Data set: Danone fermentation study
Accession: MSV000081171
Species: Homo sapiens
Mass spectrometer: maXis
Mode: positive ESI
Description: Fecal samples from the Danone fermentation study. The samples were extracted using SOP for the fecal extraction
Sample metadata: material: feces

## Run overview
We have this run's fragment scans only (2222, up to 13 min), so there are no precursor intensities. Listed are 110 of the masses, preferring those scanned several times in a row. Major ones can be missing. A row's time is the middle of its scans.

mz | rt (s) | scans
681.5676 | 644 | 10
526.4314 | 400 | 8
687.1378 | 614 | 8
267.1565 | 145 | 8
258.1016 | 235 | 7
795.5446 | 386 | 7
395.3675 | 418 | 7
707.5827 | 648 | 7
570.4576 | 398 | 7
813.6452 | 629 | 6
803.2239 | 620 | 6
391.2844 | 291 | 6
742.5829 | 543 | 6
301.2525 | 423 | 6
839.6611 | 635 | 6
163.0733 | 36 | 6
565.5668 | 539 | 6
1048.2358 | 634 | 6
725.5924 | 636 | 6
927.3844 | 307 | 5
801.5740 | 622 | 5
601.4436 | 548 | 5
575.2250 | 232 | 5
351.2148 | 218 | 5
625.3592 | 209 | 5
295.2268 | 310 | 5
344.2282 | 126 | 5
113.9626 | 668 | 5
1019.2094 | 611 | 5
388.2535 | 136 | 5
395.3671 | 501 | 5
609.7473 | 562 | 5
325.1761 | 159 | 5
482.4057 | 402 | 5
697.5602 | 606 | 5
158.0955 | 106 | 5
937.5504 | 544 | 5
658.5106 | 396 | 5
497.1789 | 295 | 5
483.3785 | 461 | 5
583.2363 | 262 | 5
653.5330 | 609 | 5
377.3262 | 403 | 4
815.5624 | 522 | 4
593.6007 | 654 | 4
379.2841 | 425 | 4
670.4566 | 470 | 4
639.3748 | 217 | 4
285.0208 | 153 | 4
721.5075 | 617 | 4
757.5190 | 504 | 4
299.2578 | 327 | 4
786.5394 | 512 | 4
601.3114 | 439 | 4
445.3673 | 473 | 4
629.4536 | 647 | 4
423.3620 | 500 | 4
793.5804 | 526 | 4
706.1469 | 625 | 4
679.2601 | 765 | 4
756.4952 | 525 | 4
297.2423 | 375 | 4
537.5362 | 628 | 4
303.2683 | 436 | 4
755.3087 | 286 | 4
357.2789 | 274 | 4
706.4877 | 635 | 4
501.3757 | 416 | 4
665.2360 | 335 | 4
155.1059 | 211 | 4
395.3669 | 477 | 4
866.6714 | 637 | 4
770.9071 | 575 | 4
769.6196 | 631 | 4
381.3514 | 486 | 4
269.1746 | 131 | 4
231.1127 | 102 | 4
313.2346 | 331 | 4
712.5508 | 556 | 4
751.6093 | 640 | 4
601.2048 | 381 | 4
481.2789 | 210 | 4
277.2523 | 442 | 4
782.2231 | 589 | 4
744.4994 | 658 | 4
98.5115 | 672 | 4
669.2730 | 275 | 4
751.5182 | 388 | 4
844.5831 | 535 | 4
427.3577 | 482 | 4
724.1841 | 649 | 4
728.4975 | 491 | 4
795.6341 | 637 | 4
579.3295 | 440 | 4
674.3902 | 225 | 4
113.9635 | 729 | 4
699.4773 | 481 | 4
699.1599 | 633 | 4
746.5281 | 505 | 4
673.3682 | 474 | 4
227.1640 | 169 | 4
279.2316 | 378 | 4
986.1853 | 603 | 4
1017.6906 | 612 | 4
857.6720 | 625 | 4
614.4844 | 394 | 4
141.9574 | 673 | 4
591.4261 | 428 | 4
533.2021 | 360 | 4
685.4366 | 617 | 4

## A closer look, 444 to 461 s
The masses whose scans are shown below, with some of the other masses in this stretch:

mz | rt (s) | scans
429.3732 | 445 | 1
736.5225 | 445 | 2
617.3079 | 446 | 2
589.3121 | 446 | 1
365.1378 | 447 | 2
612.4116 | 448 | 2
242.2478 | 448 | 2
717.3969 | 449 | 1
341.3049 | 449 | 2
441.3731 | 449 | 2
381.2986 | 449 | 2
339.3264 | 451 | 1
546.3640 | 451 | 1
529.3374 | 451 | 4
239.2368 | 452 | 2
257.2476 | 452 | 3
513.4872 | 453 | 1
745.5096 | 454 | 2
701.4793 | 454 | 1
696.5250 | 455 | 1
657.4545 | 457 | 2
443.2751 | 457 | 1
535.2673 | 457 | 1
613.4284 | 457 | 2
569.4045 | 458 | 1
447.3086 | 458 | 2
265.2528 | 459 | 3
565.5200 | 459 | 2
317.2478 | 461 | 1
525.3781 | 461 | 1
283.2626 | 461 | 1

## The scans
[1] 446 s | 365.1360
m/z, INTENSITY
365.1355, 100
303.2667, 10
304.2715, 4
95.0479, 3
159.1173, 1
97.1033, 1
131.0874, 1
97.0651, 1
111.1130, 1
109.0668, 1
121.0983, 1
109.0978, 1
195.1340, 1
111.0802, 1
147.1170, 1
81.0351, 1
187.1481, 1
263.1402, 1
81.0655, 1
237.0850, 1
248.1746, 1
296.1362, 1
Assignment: Tentative composition C20H22NaO5+.

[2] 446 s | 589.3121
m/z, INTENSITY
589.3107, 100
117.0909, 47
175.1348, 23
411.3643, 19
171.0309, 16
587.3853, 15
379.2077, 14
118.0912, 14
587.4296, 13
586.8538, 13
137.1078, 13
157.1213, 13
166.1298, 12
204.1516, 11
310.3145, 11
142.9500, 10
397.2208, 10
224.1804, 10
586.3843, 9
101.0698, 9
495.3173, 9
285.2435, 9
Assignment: Fragments with one fitting formula: 157.1213 C9H17O2+, 117.0909 C6H13O2+, 101.0698 C4H9N2O+. Formula: undetermined. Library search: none.

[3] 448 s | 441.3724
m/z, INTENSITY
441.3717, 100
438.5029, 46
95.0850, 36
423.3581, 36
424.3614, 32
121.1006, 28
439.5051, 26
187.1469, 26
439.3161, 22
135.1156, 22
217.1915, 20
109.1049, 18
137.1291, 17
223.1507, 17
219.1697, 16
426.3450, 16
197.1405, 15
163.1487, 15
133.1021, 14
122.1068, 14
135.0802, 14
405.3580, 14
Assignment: The ion is C30H49O2+.

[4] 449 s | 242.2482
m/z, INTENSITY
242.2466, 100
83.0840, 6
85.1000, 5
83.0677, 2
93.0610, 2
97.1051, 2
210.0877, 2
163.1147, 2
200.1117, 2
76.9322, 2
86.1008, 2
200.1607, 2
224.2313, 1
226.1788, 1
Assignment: The ion is C15H32NO+. A better scan would help confirm this.

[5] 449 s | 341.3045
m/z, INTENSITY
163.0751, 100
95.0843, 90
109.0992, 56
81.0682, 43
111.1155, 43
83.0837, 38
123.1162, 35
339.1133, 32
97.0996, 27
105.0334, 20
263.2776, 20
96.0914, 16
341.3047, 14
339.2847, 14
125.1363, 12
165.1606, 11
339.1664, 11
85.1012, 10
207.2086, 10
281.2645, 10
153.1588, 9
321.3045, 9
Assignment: The ion is C21H41O3+. A better scan would help confirm this.

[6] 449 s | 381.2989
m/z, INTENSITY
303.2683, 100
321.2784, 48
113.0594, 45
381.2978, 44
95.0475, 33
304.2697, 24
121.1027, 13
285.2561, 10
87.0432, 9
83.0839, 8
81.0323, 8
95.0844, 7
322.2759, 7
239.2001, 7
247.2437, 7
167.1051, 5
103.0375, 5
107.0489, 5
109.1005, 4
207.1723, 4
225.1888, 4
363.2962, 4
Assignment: Tentative composition C23H41O4+. A better scan would help confirm this.

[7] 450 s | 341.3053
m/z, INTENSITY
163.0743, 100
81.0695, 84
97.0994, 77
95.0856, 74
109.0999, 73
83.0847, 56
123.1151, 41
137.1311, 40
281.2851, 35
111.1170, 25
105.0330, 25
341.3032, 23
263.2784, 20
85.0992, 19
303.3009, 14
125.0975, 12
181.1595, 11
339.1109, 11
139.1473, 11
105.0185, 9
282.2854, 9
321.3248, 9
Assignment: The ion is C21H41O3+.

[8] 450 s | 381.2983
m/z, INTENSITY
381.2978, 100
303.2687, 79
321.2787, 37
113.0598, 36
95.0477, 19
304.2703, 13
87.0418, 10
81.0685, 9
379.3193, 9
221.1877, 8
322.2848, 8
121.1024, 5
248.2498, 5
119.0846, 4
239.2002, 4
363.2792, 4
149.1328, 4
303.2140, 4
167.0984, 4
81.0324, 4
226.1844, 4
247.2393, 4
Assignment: The ion is C23H41O4+. A better scan would help confirm this.

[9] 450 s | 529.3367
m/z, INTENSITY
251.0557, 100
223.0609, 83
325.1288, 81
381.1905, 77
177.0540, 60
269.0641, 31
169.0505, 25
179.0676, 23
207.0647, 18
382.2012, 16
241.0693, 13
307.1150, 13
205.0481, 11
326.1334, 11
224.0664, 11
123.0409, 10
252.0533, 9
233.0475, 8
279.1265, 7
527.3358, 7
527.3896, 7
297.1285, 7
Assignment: Tentative composition C28H49O9+. A better scan would help confirm this.

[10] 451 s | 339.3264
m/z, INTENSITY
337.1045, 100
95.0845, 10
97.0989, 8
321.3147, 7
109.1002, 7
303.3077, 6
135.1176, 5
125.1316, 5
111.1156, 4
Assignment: Tentative composition C22H43O2+. Much of the strong signal is not assigned to this ion.

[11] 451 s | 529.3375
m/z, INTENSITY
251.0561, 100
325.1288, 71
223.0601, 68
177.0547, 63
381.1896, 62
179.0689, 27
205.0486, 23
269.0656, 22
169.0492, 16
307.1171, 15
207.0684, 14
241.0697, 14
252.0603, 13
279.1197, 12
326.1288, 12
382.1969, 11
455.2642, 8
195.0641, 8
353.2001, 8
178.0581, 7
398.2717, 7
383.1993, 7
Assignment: Tentative composition C28H49O9+. A better scan would help confirm this.

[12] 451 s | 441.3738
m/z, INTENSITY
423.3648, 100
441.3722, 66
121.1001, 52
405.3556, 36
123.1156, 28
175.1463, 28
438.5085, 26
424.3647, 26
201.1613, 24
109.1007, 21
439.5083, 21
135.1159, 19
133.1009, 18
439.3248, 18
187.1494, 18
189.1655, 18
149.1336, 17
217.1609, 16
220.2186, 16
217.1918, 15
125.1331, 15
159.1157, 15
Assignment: The ion is C30H49O2+.

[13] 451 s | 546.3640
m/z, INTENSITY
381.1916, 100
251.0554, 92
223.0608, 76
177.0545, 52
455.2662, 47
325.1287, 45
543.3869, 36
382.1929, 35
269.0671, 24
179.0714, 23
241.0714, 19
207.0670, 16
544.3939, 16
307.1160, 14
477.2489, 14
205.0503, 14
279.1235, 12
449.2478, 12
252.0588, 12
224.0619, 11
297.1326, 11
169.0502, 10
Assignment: Tentative composition C28H52NO9+. This ion alone may not settle the call.

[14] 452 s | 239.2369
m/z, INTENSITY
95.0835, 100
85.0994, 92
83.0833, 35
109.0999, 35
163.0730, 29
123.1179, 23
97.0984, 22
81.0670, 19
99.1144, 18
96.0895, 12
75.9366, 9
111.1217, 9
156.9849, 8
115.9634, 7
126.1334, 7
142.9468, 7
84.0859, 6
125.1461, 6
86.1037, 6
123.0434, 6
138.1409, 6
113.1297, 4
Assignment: The ion is C16H31O+. A better scan would help confirm this. Much of the strong signal is not assigned to this ion.

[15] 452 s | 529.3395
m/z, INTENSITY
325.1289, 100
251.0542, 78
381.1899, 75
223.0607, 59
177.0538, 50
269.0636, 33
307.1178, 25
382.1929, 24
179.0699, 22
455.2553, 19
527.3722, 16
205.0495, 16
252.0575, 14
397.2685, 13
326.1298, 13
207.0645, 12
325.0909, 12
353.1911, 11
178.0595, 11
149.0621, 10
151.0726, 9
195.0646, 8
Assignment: Tentative composition C28H49O9+. A better scan would help confirm this. Much of the strong signal is not assigned to this ion.

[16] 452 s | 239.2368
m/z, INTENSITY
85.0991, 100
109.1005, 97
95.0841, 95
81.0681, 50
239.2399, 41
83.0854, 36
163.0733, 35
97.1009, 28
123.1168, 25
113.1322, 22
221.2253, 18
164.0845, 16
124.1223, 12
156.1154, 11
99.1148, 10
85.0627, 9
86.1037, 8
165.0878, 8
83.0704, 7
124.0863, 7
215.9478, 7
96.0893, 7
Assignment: C16H31O+; most likely C16H32O2 as [M+H-H2O]+. No structure assigned. Likely class: Fatty Acyls. A better scan would help confirm this.
Peak assignments:
83.0854 C6H11+
95.0841 C7H11+
97.1009 C7H13+
109.1005 C8H13+
113.1322 C8H17+
123.1168 C9H15+
221.2253 C16H29+ loss of H2O
Structure candidates for C16H32O2 [M+H-H2O]+, most likely first:
Palmitic acid, CCCCCCCCCCCCCCCC(=O)O 0.42
2,3-dimethyltetradecanoic acid, CCCCCCCCCCCC(C)C(C)C(=O)O 0.03
something else 0.55

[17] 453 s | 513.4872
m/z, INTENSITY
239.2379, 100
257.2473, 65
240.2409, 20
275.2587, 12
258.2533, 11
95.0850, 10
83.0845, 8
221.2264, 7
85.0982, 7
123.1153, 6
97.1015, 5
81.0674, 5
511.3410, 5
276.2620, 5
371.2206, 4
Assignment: Comes out with scan 16, and the two masses fit one molecule, C16H32O2, as [M+H-H2O]+ there and [2M+H]+ here. So this ion is probably C32H65O4+.

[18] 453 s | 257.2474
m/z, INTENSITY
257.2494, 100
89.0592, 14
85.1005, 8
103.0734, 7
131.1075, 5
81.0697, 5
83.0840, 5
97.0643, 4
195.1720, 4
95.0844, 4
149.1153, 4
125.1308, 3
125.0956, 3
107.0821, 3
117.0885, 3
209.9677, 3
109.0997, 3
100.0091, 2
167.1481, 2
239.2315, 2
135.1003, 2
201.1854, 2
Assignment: Elutes with scan 16, and together they fit one molecule, C16H32O2, as [M+H-H2O]+ there and [M+H]+ here. Without that clue: Fragments with one fitting formula: 89.0592 C4H9O2+, 85.1005 C6H13+. Commonly read as 89.0592 (polyethylene glycol unit), though other structures fit. Formula: undetermined. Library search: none.

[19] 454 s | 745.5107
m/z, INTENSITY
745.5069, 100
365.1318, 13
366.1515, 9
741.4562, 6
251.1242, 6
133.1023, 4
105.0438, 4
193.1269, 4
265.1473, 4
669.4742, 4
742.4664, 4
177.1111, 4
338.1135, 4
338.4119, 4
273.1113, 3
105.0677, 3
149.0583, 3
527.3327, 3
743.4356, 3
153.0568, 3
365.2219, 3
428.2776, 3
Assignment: Tentative composition C38H74NaO12+. A better scan would help confirm this.

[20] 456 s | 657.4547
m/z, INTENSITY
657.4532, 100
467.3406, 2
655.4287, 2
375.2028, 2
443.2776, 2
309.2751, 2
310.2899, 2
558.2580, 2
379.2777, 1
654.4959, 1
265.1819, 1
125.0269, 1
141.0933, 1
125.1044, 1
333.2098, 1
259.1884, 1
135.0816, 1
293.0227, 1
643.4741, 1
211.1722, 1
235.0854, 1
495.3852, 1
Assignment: Tentative composition C34H66NaO10+. This ion alone may not settle the call.

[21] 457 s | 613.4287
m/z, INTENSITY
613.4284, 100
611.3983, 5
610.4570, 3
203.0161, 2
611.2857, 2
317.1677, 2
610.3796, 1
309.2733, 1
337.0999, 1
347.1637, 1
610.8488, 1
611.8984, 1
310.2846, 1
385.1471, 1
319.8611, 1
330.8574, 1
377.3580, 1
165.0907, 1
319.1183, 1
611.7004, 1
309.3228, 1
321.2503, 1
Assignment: Tentative composition C32H62NaO9+. This ion alone may not settle the call.

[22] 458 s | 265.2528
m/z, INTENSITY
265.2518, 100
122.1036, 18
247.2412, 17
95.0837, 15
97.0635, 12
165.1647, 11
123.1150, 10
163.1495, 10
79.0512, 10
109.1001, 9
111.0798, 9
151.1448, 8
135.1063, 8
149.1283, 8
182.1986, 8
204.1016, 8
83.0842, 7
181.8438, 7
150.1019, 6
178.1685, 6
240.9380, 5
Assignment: The ion is C18H33O+.

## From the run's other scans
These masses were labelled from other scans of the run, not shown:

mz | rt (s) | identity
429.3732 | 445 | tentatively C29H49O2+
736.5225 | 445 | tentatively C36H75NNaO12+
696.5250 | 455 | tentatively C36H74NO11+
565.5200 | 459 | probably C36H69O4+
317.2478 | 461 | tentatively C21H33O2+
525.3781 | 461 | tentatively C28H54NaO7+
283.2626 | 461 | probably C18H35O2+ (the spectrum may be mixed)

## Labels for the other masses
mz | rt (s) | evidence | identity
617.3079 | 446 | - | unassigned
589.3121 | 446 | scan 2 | unassigned
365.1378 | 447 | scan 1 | tentatively C20H22NaO5+
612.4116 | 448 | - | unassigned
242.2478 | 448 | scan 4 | probably C15H32NO+
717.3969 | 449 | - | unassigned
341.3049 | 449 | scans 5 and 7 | probably C21H41O3+
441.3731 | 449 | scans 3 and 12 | probably C30H49O2+
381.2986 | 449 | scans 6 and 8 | tentatively C23H41O4+
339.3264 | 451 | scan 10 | tentatively C22H43O2+ (the spectrum may be mixed)
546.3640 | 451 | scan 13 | tentatively C28H52NO9+
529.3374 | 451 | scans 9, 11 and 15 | tentatively C28H49O9+
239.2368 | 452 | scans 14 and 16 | probably C16H32O2 [M+H-H2O]+
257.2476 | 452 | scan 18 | unassigned
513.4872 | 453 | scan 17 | probably C32H65O4+
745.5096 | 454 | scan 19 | tentatively C38H74NaO12+
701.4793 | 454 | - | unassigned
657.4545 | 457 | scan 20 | tentatively C34H66NaO10+
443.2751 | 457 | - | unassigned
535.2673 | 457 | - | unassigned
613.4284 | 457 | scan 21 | tentatively C32H62NaO9+
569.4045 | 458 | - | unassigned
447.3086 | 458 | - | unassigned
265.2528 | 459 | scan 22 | probably C18H33O+